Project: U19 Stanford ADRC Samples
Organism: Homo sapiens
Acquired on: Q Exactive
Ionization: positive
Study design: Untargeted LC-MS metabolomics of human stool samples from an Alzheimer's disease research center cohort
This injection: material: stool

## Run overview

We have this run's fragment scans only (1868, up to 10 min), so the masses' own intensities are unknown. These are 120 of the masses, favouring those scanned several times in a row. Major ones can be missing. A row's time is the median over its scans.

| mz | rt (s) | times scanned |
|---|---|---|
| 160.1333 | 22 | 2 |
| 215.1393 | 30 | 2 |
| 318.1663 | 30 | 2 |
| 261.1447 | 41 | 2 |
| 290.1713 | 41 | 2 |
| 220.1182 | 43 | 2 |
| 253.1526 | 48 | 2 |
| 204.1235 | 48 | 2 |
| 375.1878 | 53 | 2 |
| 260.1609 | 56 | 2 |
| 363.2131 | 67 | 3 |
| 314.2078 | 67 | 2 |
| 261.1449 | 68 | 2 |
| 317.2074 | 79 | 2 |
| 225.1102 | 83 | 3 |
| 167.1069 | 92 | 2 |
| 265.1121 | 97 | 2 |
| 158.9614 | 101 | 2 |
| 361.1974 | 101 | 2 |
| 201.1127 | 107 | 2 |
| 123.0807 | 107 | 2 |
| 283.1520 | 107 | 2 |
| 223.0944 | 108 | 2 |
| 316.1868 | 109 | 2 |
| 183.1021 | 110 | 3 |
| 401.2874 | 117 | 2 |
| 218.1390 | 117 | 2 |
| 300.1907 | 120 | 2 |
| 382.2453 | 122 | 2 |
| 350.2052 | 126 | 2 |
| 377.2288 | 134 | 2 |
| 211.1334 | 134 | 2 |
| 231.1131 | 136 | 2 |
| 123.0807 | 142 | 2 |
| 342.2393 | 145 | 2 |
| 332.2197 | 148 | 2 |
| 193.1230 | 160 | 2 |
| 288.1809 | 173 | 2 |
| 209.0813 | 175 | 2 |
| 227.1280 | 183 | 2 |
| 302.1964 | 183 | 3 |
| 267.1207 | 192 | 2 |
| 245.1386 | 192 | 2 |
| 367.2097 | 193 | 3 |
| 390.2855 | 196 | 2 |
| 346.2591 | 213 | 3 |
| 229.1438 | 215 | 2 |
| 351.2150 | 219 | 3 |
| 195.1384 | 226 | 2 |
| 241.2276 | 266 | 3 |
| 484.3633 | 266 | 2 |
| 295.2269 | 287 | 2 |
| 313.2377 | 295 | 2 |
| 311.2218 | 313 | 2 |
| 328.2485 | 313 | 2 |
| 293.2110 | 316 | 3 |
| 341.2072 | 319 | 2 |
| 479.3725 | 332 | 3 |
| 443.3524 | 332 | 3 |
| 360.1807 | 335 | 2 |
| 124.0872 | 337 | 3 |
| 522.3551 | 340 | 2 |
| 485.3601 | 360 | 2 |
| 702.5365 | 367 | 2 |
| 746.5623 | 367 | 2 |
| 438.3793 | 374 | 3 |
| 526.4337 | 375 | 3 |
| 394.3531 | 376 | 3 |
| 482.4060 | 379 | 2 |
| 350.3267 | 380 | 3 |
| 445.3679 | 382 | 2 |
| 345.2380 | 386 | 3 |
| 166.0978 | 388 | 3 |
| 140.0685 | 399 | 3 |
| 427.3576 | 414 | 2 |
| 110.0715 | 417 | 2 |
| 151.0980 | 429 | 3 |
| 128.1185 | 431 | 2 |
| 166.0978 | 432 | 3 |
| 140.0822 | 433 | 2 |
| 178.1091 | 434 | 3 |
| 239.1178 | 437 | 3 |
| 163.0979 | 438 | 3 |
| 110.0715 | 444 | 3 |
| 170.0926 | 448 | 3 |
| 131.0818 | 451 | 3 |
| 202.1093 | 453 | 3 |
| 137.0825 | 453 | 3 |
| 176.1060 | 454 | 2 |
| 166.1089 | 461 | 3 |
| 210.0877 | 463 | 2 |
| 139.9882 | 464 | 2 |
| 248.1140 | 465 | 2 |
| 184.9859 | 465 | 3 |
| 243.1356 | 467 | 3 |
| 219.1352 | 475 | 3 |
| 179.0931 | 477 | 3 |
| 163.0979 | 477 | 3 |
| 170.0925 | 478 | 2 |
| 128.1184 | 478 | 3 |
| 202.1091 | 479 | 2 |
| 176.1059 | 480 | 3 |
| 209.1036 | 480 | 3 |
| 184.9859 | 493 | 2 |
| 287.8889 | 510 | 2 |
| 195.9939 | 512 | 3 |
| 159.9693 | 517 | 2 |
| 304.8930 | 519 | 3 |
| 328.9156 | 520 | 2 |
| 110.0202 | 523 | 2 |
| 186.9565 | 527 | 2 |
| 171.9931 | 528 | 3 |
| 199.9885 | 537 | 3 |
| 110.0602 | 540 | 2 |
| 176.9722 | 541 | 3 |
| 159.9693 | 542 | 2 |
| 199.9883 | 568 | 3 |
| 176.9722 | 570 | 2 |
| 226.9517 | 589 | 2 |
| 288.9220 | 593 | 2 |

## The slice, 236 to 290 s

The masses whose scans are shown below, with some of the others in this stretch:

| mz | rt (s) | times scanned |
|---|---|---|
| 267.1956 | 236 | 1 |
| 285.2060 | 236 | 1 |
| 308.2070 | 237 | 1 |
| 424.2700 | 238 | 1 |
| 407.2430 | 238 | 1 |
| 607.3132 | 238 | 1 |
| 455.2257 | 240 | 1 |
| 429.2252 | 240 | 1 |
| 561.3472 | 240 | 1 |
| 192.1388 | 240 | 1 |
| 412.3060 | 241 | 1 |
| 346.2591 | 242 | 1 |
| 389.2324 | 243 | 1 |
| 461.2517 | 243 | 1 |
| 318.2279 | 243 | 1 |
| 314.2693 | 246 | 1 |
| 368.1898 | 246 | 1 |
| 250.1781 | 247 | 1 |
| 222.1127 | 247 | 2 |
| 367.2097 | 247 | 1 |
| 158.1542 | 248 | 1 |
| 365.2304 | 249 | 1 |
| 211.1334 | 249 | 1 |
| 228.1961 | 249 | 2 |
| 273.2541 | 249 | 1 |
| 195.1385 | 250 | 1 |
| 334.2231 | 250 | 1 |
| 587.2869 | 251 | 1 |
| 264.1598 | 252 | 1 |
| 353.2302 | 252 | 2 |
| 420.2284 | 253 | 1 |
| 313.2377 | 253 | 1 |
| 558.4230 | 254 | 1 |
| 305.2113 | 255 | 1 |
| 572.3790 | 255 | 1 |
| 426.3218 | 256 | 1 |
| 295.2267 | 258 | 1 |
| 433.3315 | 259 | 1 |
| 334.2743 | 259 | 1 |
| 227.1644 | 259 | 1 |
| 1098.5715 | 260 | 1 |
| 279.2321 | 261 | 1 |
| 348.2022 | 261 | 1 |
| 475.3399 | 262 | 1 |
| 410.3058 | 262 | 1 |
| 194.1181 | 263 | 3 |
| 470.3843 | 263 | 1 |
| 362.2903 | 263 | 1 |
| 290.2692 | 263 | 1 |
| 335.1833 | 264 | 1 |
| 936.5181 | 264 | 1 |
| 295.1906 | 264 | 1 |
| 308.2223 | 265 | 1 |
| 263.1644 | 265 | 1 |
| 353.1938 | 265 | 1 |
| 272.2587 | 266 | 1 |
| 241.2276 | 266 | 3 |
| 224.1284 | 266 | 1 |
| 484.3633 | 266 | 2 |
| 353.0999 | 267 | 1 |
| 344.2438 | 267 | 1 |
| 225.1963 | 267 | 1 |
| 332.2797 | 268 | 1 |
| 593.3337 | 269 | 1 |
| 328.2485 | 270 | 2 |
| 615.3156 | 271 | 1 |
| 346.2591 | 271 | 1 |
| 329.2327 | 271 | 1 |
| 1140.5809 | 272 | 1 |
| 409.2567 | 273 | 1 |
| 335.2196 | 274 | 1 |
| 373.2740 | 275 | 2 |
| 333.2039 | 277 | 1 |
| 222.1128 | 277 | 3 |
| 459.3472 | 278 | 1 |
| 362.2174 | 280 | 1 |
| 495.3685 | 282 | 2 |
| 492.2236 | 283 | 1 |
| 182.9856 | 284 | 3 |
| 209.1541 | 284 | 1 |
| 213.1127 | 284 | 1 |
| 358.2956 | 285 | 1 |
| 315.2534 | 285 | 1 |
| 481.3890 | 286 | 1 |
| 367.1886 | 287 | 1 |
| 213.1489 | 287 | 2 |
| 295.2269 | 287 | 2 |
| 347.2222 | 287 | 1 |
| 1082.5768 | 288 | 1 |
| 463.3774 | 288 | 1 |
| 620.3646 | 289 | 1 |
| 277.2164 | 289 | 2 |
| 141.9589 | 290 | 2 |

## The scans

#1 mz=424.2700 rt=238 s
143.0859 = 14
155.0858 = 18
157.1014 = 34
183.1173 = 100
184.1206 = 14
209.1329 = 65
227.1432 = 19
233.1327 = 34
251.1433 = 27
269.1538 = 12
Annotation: [M+NH4]+ of C23H34O6; a weak lead is pravastatin lactone, CCC(C)C(=O)OC1CC(O)C=C2C=CC(C)C(CCC3CC(O)CC(=O)O3)C21 or something close to it. Estimated probability 0.51.
Candidates for C23H34O6 [M+NH4]+, with the chance of each: pravastatin lactone, CCC(C)C(=O)OC1CC(O)C=C2C=CC(C)C(CCC3CC(O)CC(=O)O3)C21 (11%); CC(C)CC(=O)OC1CC(O)C=C2C=CC(C)C(CCC3CC(O)CC(=O)O3)C21 (6%); CCC(C)C(=O)OC1CC(O)C=C2C=CC(C)C(CCC(O)CC=CC(=O)O)C21 (3%); CCC(C)C(=O)OC1CC=CC2=CC(O)C(C)C(CCC3CC(O)CC(=O)O3)C21 (3%); other (77%)
Assigned peaks: m/z 233.1327 C18H17+; m/z 227.1432 C16H19O+; m/z 209.1329 C16H17+; m/z 183.1173 C14H15+; m/z 157.1014 C12H13+; m/z 155.0858 C12H11+; m/z 143.0859 C11H11+

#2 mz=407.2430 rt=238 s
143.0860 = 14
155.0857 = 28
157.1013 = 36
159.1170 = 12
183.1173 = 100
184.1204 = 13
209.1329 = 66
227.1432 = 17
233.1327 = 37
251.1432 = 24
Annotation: Elutes with scan 1, and the two masses fit one molecule, C23H34O6, as [M+NH4]+ there and [M+H]+ here. That would make the ion C23H35O6+.
Assigned peaks: m/z 227.1432 C16H19O+; m/z 209.1329 C16H17+; m/z 183.1173 C14H15+; m/z 159.1170 C12H15+; m/z 157.1013 C12H13+; m/z 155.0857 C12H11+; m/z 143.0860 C11H11+

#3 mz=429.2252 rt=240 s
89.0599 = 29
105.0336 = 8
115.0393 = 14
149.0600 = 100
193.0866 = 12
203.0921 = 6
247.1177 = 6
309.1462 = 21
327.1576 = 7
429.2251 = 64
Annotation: Comes out with scan 1, and the two masses fit one molecule, C23H34O6, as [M+NH4]+ there and [M+Na]+ here. So this ion is probably C23H34NaO6+.
Assigned peaks: m/z 429.2251 C23H34NaO6+ precursor; m/z 327.1576 C18H24NaO4+; m/z 309.1462 C18H22NaO3+; m/z 247.1177 C11H19O6+; m/z 203.0921 C9H15O5+; m/z 193.0866 C11H13O3+; m/z 149.0600 C9H9O2+; m/z 115.0393 C5H7O3+; m/z 105.0336 C7H5O+

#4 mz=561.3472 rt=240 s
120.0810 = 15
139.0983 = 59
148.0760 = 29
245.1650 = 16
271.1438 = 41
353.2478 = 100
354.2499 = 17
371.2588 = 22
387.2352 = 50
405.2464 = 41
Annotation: Small ions: 139.0983 C6H11N4+, 120.0810 C8H10N+.

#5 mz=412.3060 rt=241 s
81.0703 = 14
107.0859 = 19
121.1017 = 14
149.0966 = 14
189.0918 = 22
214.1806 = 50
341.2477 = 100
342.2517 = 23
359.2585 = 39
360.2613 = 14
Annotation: Tentative composition C23H42NO5+. Estimated probability 0.79.
Assigned peaks: m/z 359.2585 C23H35O3+; m/z 341.2477 C23H33O2+; m/z 214.1806 C12H24NO2+; m/z 189.0918 C12H13O2+; m/z 149.0966 C10H13O+; m/z 121.1017 C9H13+; m/z 107.0859 C8H11+; m/z 81.0703 C6H9+

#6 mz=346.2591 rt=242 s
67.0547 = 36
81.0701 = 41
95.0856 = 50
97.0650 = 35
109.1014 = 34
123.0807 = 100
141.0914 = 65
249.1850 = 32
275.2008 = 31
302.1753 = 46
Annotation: C18H36NO5+; most likely C18H32O5 as [M+NH4]+. No structure assigned. Estimated probability 0.97.
Assigned peaks: m/z 275.2008 C18H27O2+; m/z 249.1850 C16H25O2+; m/z 141.0914 C8H13O2+; m/z 123.0807 C8H11O+; m/z 109.1014 C8H13+; m/z 97.0650 C6H9O+; m/z 95.0856 C7H11+; m/z 81.0701 C6H9+; m/z 67.0547 C5H7+

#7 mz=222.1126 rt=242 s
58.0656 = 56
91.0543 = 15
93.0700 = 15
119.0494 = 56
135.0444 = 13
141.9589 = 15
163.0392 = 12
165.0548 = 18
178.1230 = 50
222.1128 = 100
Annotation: Ion formula C12H16NO3+; adduct and structure open. Estimated probability 1.00.
Assigned peaks: m/z 222.1128 C12H16NO3+ precursor; m/z 178.1230 C11H16NO+; m/z 165.0548 C9H9O3+; m/z 163.0392 C9H7O3+; m/z 135.0444 C8H7O2+; m/z 119.0494 C8H7O+; m/z 93.0700 C7H9+; m/z 91.0543 C7H7+; m/z 58.0656 C3H8N+

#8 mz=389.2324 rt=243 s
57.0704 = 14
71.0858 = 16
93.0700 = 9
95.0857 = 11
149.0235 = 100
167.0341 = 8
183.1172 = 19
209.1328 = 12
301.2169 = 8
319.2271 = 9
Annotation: Tentative composition C23H33O5+. Estimated probability 0.73.
Assigned peaks: m/z 319.2271 C20H31O3+; m/z 301.2169 C20H29O2+; m/z 209.1328 C16H17+; m/z 183.1172 C14H15+; m/z 167.0341 C8H7O4+; m/z 149.0235 C8H5O3+; m/z 95.0857 C7H11+; m/z 93.0700 C7H9+; m/z 71.0858 C5H11+; m/z 57.0704 C4H9+

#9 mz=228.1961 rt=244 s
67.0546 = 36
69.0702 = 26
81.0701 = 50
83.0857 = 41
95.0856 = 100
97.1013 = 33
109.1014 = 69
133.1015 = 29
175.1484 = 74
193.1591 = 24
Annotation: Ion formula C13H26NO2+; adduct and structure open. Estimated probability 1.00.
Assigned peaks: m/z 193.1591 C13H21O+; m/z 175.1484 C13H19+; m/z 133.1015 C10H13+; m/z 109.1014 C8H13+; m/z 97.1013 C7H13+; m/z 95.0856 C7H11+; m/z 83.0857 C6H11+; m/z 81.0701 C6H9+; m/z 69.0702 C5H9+; m/z 67.0546 C5H7+

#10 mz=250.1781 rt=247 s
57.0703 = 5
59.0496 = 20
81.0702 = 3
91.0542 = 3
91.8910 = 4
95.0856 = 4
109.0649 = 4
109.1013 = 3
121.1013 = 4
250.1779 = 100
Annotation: [M+Na]+ of C13H25NO2; a weak lead is 13-aminotridec-8-enoic acid, NCCCCC=CCCCCCCC(=O)O or something close to it. Estimated probability 0.62. Class: Fatty Acyls. Another ion of the same compound would help confirm this.
Assigned peaks: m/z 250.1779 C13H25NNaO2+ precursor; m/z 121.1013 C9H13+; m/z 109.1013 C8H13+; m/z 109.0649 C7H9O+; m/z 95.0856 C7H11+; m/z 91.0542 C7H7+; m/z 81.0702 C6H9+; m/z 59.0496 C3H7O+; m/z 57.0703 C4H9+

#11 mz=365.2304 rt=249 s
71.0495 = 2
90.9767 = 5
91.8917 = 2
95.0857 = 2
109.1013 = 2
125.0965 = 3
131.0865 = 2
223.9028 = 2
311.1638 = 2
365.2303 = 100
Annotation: Tentative composition C19H34NaO5+. Another ion of the same compound would help confirm this.

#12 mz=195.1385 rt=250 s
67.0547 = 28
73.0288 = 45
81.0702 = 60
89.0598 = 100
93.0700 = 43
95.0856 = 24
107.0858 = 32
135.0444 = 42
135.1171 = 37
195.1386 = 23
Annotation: Ion formula C12H19O2+; adduct and structure open. Estimated probability 1.00.
Assigned peaks: m/z 195.1386 C12H19O2+ precursor; m/z 135.1171 C10H15+; m/z 107.0858 C8H11+; m/z 95.0856 C7H11+; m/z 93.0700 C7H9+; m/z 81.0702 C6H9+; m/z 73.0288 C3H5O2+; m/z 67.0547 C5H7+

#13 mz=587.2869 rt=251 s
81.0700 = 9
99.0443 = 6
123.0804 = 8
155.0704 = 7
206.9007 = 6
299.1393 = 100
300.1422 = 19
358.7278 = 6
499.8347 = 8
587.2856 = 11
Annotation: Tentative composition C33H39N4O6+. Estimated probability 0.82.
Candidates for C33H38N4O6 [M+H]+, with the chance of each: C=CC1=C(C)C(=Cc2[nH]c(Cc3[nH]c(CC4NC(=O)C(C)=C4C=C)c(C)c3CCOC=O)c(CCC(=O)O)c2C)NC1=O (5%); C=Cc1c(CC2=NC(=O)C(CCC(=O)O)=C2C)[nH]c(Cc2[nH]c(CC3=NC(=O)C(CCC(=O)O)=C3C)c(C)c2CC)c1C (3%); C=CC1=C(C)C(=Cc2[nH]c(Cc3[nH]c(C=C4NC(=O)C(C)C4=CC)c(C)c3CCC(=O)O)c(CCC(=O)O)c2C)NC1=O (3%); other (89%)
Assigned peaks: m/z 587.2856 C33H39N4O6+ precursor; m/z 299.1393 C17H19N2O3+; m/z 155.0704 C8H11O3+; m/z 123.0804 C8H11O+; m/z 99.0443 C5H7O2+; m/z 81.0700 C6H9+

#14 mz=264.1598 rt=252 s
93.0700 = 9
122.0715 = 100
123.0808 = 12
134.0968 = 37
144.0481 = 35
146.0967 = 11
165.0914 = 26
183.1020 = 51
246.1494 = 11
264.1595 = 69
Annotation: C15H22NO3+; most likely C15H21NO3 as [M+H]+. No structure assigned. Estimated probability 0.79.
Assigned peaks: m/z 264.1595 C15H22NO3+ precursor; m/z 246.1494 C15H20NO2+; m/z 183.1020 C10H15O3+; m/z 165.0914 C10H13O2+; m/z 146.0967 C10H12N+; m/z 134.0968 C9H12N+; m/z 123.0808 C8H11O+; m/z 93.0700 C7H9+

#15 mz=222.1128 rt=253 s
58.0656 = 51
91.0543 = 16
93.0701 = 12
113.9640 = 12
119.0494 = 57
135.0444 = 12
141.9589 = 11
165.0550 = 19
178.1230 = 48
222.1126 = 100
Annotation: Ion formula C12H16NO3+; adduct and structure open. Estimated probability 1.00.
Assigned peaks: m/z 222.1126 C12H16NO3+ precursor; m/z 178.1230 C11H16NO+; m/z 165.0550 C9H9O3+; m/z 135.0444 C8H7O2+; m/z 119.0494 C8H7O+; m/z 93.0701 C7H9+; m/z 91.0543 C7H7+; m/z 58.0656 C3H8N+

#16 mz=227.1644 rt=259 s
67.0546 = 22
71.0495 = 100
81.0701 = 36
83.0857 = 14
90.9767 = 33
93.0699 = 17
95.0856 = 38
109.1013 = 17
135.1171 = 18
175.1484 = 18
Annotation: Ion formula C13H23O3+; adduct and structure open. Estimated probability 1.00.
Assigned peaks: m/z 135.1171 C10H15+; m/z 109.1013 C8H13+; m/z 95.0856 C7H11+; m/z 93.0699 C7H9+; m/z 83.0857 C6H11+; m/z 81.0701 C6H9+; m/z 71.0495 C4H7O+; m/z 67.0546 C5H7+

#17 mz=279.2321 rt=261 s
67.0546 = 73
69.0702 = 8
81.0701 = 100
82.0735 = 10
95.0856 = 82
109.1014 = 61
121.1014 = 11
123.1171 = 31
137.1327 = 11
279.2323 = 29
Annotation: Ion formula C18H31O2+; adduct and structure open. Estimated probability 1.00.
Assigned peaks: m/z 279.2323 C18H31O2+ precursor; m/z 137.1327 C10H17+; m/z 123.1171 C9H15+; m/z 121.1014 C9H13+; m/z 109.1014 C8H13+; m/z 95.0856 C7H11+; m/z 81.0701 C6H9+; m/z 69.0702 C5H9+; m/z 67.0546 C5H7+

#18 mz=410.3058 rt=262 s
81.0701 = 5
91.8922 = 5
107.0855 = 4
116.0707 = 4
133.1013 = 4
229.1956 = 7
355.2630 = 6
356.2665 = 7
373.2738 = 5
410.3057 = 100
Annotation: Tentative composition C27H40NO2+. Estimated probability 0.59.
Assigned peaks: m/z 410.3057 C27H40NO2+ precursor; m/z 355.2630 C24H35O2+; m/z 229.1956 C17H25+; m/z 133.1013 C10H13+; m/z 116.0707 C5H10NO2+; m/z 107.0855 C8H11+; m/z 81.0701 C6H9+

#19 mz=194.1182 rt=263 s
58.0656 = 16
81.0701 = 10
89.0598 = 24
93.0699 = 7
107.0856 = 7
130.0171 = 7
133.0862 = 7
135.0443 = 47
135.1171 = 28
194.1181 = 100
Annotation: Ion formula C11H16NO2+; adduct and structure open. Estimated probability 0.99.
Candidates, with the chance of each: (3-carboxyphenyl)methyl-trimethylazanium, C[N+](C)(C)Cc1cccc(C(=O)O)c1 as [M]+ (22%); (4-carboxyphenyl)methyl-trimethylazanium, C[N+](C)(C)Cc1ccc(C(=O)O)cc1 as [M]+ (17%); 1,3-Benzodioxolylbutanamine, CCC(N)Cc1ccc2c(c1)OCO2 as [M+H]+ (11%); C[N+](C)(C)CC(=O)c1ccc(O)cc1 as [M]+ (in silico) (3%); other (47%)
Assigned peaks: m/z 194.1181 C11H16NO2+ precursor; m/z 135.1171 C10H15+; m/z 135.0443 C8H7O2+; m/z 107.0856 C8H11+; m/z 93.0699 C7H9+; m/z 81.0701 C6H9+; m/z 58.0656 C3H8N+

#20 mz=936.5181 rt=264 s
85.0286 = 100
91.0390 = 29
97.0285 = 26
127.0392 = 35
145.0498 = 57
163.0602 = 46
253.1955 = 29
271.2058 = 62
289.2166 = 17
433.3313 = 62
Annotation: [M+NH4]+ of C45H74O19; a weak lead is CC1CCC2(OC1)OC1CC3C4CCC5CC(OC6OC(CO)C(OC7OC(CO)C(O)C(O)C7OC7OC(CO)C(O)C(O)C7O)C(O)C6O)C(O)CC5(C)C4CCC3(C)C1C2C or something close to it. Estimated probability 0.51.
Assigned peaks: m/z 433.3313 C27H45O4+; m/z 289.2166 C19H29O2+; m/z 271.2058 C19H27O+; m/z 253.1955 C19H25+; m/z 163.0602 C6H11O5+; m/z 145.0498 C6H9O4+; m/z 127.0392 C6H7O3+; m/z 97.0285 C5H5O2+; m/z 91.0390 C3H7O3+; m/z 85.0286 C4H5O2+

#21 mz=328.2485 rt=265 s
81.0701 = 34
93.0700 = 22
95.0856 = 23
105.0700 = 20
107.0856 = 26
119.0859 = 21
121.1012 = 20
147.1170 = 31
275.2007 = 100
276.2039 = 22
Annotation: C18H34NO4+; most likely C18H30O4 as [M+NH4]+. No structure assigned. Estimated probability 0.97.
Assigned peaks: m/z 275.2007 C18H27O2+; m/z 147.1170 C11H15+; m/z 121.1012 C9H13+; m/z 119.0859 C9H11+; m/z 107.0856 C8H11+; m/z 105.0700 C8H9+; m/z 95.0856 C7H11+; m/z 93.0700 C7H9+; m/z 81.0701 C6H9+

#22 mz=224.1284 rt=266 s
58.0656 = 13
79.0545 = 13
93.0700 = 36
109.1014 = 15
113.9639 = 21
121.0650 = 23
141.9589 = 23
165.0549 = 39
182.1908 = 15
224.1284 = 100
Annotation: Ion formula C12H18NO3+; adduct and structure open. Estimated probability 0.98.
Assigned peaks: m/z 224.1284 C12H18NO3+ precursor; m/z 165.0549 C9H9O3+; m/z 121.0650 C8H9O+; m/z 109.1014 C8H13+; m/z 93.0700 C7H9+; m/z 79.0545 C6H7+; m/z 58.0656 C3H8N+

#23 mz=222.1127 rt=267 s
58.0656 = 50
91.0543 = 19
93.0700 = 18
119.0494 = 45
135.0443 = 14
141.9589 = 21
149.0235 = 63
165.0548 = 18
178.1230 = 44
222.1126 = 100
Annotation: Ion formula C12H16NO3+; adduct and structure open. Estimated probability 1.00.
Candidates for C12H16NO3 [M]+, with the chance of each: C[N+](C)(C)CC(=O)c1ccc(C(=O)O)cc1 (in silico) (10%); [2-(1,3-benzodioxol-5-yl)-2-oxoethyl]-trimethylazanium, C[N+](C)(C)CC(=O)c1ccc2c(c1)OCO2 (3%); other (87%)
Assigned peaks: m/z 222.1126 C12H16NO3+ precursor; m/z 178.1230 C11H16NO+; m/z 165.0548 C9H9O3+; m/z 149.0235 C8H5O3+; m/z 135.0443 C8H7O2+; m/z 119.0494 C8H7O+; m/z 93.0700 C7H9+; m/z 91.0543 C7H7+; m/z 58.0656 C3H8N+

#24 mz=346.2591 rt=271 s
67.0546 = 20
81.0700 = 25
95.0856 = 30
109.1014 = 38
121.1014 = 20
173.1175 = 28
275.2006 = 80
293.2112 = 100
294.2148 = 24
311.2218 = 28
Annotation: A weak lead: FA 18:2;O3, C18H32O5, [M+NH4]+. Estimated probability 0.69.
Assigned peaks: m/z 311.2218 C18H31O4+; m/z 293.2112 C18H29O3+; m/z 275.2006 C18H27O2+; m/z 173.1175 C9H17O3+; m/z 121.1014 C9H13+; m/z 109.1014 C8H13+; m/z 95.0856 C7H11+; m/z 81.0700 C6H9+; m/z 67.0546 C5H7+

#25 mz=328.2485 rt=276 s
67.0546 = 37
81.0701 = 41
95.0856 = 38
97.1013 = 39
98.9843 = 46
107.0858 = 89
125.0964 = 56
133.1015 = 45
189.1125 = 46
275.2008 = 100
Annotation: C18H34NO4+; most likely C18H30O4 as [M+NH4]+. No structure assigned. Estimated probability 0.94.
Assigned peaks: m/z 275.2008 C18H27O2+; m/z 189.1125 C9H17O4+; m/z 133.1015 C10H13+; m/z 125.0964 C8H13O+; m/z 107.0858 C8H11+; m/z 97.1013 C7H13+; m/z 95.0856 C7H11+; m/z 81.0701 C6H9+; m/z 67.0546 C5H7+

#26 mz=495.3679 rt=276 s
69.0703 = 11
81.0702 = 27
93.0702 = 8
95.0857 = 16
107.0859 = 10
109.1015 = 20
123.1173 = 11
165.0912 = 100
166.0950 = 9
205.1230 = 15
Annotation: C29H51O6+; most likely C29H50O6 as [M+H]+. No structure assigned. Estimated probability 0.90.
Assigned peaks: m/z 205.1230 C13H17O2+; m/z 165.0912 C10H13O2+; m/z 123.1173 C9H15+; m/z 109.1015 C8H13+; m/z 107.0859 C8H11+; m/z 95.0857 C7H11+; m/z 93.0702 C7H9+; m/z 81.0702 C6H9+; m/z 69.0703 C5H9+

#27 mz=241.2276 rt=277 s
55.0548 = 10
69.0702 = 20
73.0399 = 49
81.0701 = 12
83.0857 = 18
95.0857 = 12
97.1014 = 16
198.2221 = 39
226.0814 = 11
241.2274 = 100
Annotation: C14H29N2O+; most likely C14H28N2O as [M+H]+. No structure assigned. Estimated probability 0.72.
Assigned peaks: m/z 241.2274 C14H29N2O+ precursor; m/z 198.2221 C13H28N+; m/z 97.1014 C7H13+; m/z 95.0857 C7H11+; m/z 83.0857 C6H11+; m/z 81.0701 C6H9+; m/z 73.0399 C2H5N2O+; m/z 69.0702 C5H9+; m/z 55.0548 C4H7+

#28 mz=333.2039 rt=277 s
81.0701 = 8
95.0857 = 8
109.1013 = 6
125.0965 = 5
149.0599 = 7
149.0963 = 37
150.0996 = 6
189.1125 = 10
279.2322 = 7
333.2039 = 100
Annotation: Ion formula C18H30NaO4+; adduct and structure open. Another ion of the same compound would help confirm this. Estimated probability 0.93.
Assigned peaks: m/z 333.2039 C18H30NaO4+ precursor; m/z 189.1125 C9H17O4+; m/z 149.0963 C10H13O+; m/z 149.0599 C9H9O2+; m/z 125.0965 C8H13O+; m/z 109.1013 C8H13+; m/z 95.0857 C7H11+; m/z 81.0701 C6H9+

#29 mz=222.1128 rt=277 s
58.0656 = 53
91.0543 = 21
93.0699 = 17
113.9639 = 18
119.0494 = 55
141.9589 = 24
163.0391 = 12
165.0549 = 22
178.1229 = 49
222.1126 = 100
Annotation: Ion formula C12H16NO3+; adduct and structure open. Estimated probability 1.00.
Assigned peaks: m/z 222.1126 C12H16NO3+ precursor; m/z 178.1229 C11H16NO+; m/z 165.0549 C9H9O3+; m/z 163.0391 C9H7O3+; m/z 119.0494 C8H7O+; m/z 93.0699 C7H9+; m/z 91.0543 C7H7+; m/z 58.0656 C3H8N+

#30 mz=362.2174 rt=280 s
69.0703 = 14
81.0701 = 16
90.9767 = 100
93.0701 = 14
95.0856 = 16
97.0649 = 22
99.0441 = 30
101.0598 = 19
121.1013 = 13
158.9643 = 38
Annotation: C17H32NO7+; most likely C17H28O7 as [M+NH4]+. No structure assigned. Estimated probability 0.72.
Assigned peaks: m/z 121.1013 C9H13+; m/z 101.0598 C5H9O2+; m/z 99.0441 C5H7O2+; m/z 97.0649 C6H9O+; m/z 95.0856 C7H11+; m/z 93.0701 C7H9+; m/z 81.0701 C6H9+; m/z 69.0703 C5H9+

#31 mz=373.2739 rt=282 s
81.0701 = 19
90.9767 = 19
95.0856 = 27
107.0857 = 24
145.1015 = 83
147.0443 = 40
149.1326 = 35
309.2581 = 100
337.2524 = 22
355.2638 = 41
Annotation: Ion formula C24H37O3+; adduct and structure open. Estimated probability 1.00.
Assigned peaks: m/z 355.2638 C24H35O2+; m/z 337.2524 C24H33O+; m/z 309.2581 C23H33+; m/z 149.1326 C11H17+; m/z 147.0443 C9H7O2+; m/z 145.1015 C11H13+; m/z 107.0857 C8H11+; m/z 95.0856 C7H11+; m/z 81.0701 C6H9+

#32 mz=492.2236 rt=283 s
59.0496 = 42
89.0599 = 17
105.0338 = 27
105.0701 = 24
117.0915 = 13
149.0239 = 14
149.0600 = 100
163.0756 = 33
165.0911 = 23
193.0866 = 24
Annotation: Tentative composition C25H34NO9+. Estimated probability 0.51.
Candidates for C25H30O9 [M+NH4]+, with the chance of each: O=C(OCCOCCOCCOCCOCCOC(=O)c1ccccc1)C(=O)c1ccccc1 (19%); other (81%)
Assigned peaks: m/z 193.0866 C11H13O3+; m/z 165.0911 C10H13O2+; m/z 163.0756 C10H11O2+; m/z 149.0600 C9H9O2+; m/z 149.0239 C8H5O3+; m/z 117.0915 C6H13O2+; m/z 105.0701 C8H9+; m/z 105.0338 C7H5O+; m/z 89.0599 C4H9O2+; m/z 59.0496 C3H7O+

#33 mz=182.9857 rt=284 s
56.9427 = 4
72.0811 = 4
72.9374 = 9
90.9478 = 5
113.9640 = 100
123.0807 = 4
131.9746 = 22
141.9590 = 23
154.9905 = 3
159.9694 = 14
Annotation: Reads as inorganic or metal-containing ion. Estimated probability 0.80.

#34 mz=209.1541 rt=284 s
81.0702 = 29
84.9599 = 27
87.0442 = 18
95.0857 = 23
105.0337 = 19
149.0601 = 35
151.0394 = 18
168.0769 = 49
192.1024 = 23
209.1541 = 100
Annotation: Ion formula C13H21O2+; adduct and structure open. Another ion of the same compound would help confirm this.

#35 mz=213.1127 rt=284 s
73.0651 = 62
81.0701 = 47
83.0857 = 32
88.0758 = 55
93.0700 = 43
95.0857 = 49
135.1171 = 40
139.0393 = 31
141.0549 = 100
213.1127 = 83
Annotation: Losses from the precursor: C5H8O4 to 81.0701. Small ions: 141.0549 C7H9O3+, 139.0393 C7H7O3+, 135.1171 C10H15+, 95.0857 C7H11+, 93.0700 C7H9+, 88.0758 C4H10NO+, 83.0857 C6H11+, 81.0701 C6H9+, 73.0651 C4H9O+.

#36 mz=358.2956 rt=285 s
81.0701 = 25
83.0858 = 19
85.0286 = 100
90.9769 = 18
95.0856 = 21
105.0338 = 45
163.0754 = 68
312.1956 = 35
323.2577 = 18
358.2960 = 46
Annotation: Tentative composition C20H40NO4+. Estimated probability 0.79.
Assigned peaks: m/z 358.2960 C20H40NO4+ precursor; m/z 323.2577 C20H35O3+; m/z 163.0754 C10H11O2+; m/z 105.0338 C7H5O+; m/z 95.0856 C7H11+; m/z 85.0286 C4H5O2+; m/z 83.0858 C6H11+; m/z 81.0701 C6H9+

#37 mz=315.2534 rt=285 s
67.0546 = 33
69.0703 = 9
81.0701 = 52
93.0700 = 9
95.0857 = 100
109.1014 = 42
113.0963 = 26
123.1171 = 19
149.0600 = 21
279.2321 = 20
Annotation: C18H35O4+; most likely C18H34O4 as [M+H]+. No structure assigned. Estimated probability 0.77.
Candidates for C18H34O4 [M+H]+, with the chance of each: 18-hydroxy-(9,10)-epoxy-octadecanoate, O=C(O)CCCCCCCC1OC1CCCCCCCCO (10%); other (90%)
Assigned peaks: m/z 279.2321 C18H31O2+; m/z 123.1171 C9H15+; m/z 113.0963 C7H13O+; m/z 109.1014 C8H13+; m/z 95.0857 C7H11+; m/z 93.0700 C7H9+; m/z 81.0701 C6H9+; m/z 69.0703 C5H9+; m/z 67.0546 C5H7+

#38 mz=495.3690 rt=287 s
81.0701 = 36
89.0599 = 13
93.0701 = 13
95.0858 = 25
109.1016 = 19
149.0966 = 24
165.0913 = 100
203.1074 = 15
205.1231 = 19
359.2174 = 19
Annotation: C29H51O6+; most likely C29H50O6 as [M+H]+. No structure assigned. Estimated probability 0.87.
Assigned peaks: m/z 205.1231 C13H17O2+; m/z 203.1074 C13H15O2+; m/z 165.0913 C10H13O2+; m/z 149.0966 C10H13O+; m/z 109.1016 C8H13+; m/z 95.0858 C7H11+; m/z 93.0701 C7H9+; m/z 81.0701 C6H9+

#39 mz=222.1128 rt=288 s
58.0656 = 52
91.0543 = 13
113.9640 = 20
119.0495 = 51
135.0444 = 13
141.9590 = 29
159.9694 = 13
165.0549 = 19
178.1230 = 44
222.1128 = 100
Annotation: Ion formula C12H16NO3+; adduct and structure open. Estimated probability 1.00.
Assigned peaks: m/z 222.1128 C12H16NO3+ precursor; m/z 178.1230 C11H16NO+; m/z 165.0549 C9H9O3+; m/z 135.0444 C8H7O2+; m/z 119.0495 C8H7O+; m/z 91.0543 C7H7+; m/z 58.0656 C3H8N+

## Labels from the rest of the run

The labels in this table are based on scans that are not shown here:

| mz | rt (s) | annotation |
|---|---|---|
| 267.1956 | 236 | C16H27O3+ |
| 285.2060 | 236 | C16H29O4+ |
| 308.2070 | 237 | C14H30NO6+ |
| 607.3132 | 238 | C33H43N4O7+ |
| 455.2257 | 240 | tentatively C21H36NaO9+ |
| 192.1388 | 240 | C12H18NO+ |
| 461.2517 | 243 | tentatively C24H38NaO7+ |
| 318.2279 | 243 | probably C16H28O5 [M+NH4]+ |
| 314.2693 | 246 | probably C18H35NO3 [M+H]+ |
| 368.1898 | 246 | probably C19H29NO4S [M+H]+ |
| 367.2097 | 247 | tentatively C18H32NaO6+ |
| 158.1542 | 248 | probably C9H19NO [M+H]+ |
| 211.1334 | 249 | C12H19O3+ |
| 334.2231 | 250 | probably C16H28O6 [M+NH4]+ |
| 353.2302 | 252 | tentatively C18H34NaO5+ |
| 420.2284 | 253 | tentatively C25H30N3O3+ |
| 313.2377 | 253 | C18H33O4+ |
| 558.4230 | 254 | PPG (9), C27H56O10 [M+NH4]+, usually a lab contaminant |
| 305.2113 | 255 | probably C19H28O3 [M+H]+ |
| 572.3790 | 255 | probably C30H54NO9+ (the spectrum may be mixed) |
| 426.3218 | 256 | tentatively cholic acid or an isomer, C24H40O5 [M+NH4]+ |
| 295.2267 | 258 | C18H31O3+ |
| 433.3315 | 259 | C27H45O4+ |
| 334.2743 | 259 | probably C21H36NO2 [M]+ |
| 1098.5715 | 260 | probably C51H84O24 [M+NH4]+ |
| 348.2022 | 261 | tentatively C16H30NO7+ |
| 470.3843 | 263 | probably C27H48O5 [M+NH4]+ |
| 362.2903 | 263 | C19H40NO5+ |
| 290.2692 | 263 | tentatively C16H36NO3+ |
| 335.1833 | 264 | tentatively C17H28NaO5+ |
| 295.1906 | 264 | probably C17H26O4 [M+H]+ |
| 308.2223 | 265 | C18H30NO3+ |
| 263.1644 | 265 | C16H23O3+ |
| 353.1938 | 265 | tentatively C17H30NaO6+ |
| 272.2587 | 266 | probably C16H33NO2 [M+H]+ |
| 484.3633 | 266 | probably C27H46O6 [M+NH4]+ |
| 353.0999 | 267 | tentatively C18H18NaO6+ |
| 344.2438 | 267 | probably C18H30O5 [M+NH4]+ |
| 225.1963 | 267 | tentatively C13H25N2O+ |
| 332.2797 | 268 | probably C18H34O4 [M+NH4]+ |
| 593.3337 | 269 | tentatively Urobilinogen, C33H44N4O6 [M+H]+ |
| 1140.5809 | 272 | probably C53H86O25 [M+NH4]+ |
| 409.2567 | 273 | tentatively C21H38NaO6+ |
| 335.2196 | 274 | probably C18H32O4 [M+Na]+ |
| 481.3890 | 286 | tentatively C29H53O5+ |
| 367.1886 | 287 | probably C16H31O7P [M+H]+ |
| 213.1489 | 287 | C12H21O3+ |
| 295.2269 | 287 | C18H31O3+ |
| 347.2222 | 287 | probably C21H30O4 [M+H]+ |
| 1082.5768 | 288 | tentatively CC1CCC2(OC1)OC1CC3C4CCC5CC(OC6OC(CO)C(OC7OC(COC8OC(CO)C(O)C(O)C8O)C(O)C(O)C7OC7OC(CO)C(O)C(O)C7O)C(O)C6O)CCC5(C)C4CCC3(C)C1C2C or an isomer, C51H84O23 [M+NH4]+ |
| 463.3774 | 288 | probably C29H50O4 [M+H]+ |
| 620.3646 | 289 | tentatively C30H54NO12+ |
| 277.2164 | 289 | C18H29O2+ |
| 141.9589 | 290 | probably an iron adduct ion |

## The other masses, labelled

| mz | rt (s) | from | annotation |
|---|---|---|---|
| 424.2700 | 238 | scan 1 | tentatively pravastatin lactone or an isomer, C23H34O6 [M+NH4]+ |
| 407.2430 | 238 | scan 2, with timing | probably [M+H]+ of the molecule that gives 424.2700 (tentatively pravastatin lactone or an isomer) |
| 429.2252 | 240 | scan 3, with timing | probably [M+Na]+ of the molecule that gives 424.2700 (tentatively pravastatin lactone or an isomer) |
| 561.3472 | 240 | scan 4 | unlabelled |
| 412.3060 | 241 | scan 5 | tentatively C23H42NO5+ |
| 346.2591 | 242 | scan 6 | probably C18H32O5 [M+NH4]+ |
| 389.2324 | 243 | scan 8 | tentatively C23H33O5+ |
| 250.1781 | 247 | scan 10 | tentatively 13-aminotridec-8-enoic acid or an isomer, C13H25NO2 [M+Na]+ |
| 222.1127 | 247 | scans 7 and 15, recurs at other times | C12H16NO3+ (perhaps background, or a peak's tail) |
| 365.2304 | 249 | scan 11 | tentatively C19H34NaO5+ |
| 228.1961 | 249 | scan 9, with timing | probably [M+H]+ of the molecule that gives 250.1781 (tentatively 13-aminotridec-8-enoic acid or an isomer) |
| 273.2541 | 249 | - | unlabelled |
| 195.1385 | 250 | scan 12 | C12H19O2+ |
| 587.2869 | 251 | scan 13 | tentatively C33H39N4O6+ |
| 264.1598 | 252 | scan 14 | probably C15H21NO3 [M+H]+ |
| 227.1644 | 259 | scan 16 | C13H23O3+ |
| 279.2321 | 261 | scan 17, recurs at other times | C18H31O2+ (perhaps background, or a peak's tail) |
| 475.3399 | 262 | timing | probably [M+Na]+ of the molecule that gives 470.3843 (C27H48O5) |
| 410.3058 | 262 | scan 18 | tentatively C27H40NO2+ |
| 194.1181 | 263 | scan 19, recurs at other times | C11H16NO2+ (perhaps background, or a peak's tail) |
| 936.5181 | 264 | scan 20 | tentatively CC1CCC2(OC1)OC1CC3C4CCC5CC(OC6OC(CO)C(OC7OC(CO)C(O)C(O)C7OC7OC(CO)C(O)C(O)C7O)C(O)C6O)C(O)CC5(C)C4CCC3(C)C1C2C or an isomer, C45H74O19 [M+NH4]+ |
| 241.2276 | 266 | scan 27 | probably C14H28N2O [M+H]+ |
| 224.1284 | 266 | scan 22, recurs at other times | C12H18NO3+ (perhaps background, or a peak's tail) |
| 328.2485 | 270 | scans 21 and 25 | probably C18H30O4 [M+NH4]+ |
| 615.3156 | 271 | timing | probably [M+Na]+ of the molecule that gives 593.3337 (tentatively Urobilinogen) |
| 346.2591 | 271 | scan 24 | tentatively FA 18:2;O3, C18H32O5 [M+NH4]+ |
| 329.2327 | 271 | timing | probably [M+H]+ of the molecule that gives 346.2591 (tentatively FA 18:2;O3) |
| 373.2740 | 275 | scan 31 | C24H37O3+ |
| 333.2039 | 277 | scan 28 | probably C18H30NaO4+ |
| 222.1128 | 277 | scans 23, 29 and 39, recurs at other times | C12H16NO3+ (perhaps background, or a peak's tail) |
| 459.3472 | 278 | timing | probably [M+H-2H2O]+ of the molecule that gives 495.3685 (C29H50O6) |
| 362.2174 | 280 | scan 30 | probably C17H28O7 [M+NH4]+ |
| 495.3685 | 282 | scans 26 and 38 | probably C29H50O6 [M+H]+ |
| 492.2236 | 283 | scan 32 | tentatively C25H34NO9+ |
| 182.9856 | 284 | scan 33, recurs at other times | probably an inorganic or metal-containing ion (perhaps background, or a peak's tail) |
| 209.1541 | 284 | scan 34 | probably C13H21O2+ |
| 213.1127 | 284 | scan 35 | unlabelled |
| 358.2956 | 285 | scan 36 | tentatively C20H40NO4+ |
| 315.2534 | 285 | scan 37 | probably C18H34O4 [M+H]+ |

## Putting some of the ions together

- At 238 s, 3 masses probably come from one molecule, tentatively pravastatin lactone or an isomer (C23H34O6): 424.2700 [M+NH4]+, 407.2430 [M+H]+ and 429.2252 [M+Na]+.
- At 247 s, 2 masses probably come from one molecule, tentatively 13-aminotridec-8-enoic acid or an isomer (C13H25NO2): 250.1781 [M+Na]+ and 228.1961 [M+H]+.
- At 263 s, 2 masses probably come from one molecule, C27H48O5: 470.3843 [M+NH4]+ and 475.3399 [M+Na]+.
- At 269 s, 2 masses probably come from one molecule, tentatively Urobilinogen (C33H44N4O6): 593.3337 [M+H]+ and 615.3156 [M+Na]+.
- At 271 s, 2 masses probably come from one molecule, tentatively FA 18:2;O3 (C18H32O5): 346.2591 [M+NH4]+ and 329.2327 [M+H]+.
- At 282 s, 2 masses probably come from one molecule, C29H50O6: 495.3685 [M+H]+ and 459.3472 [M+H-2H2O]+.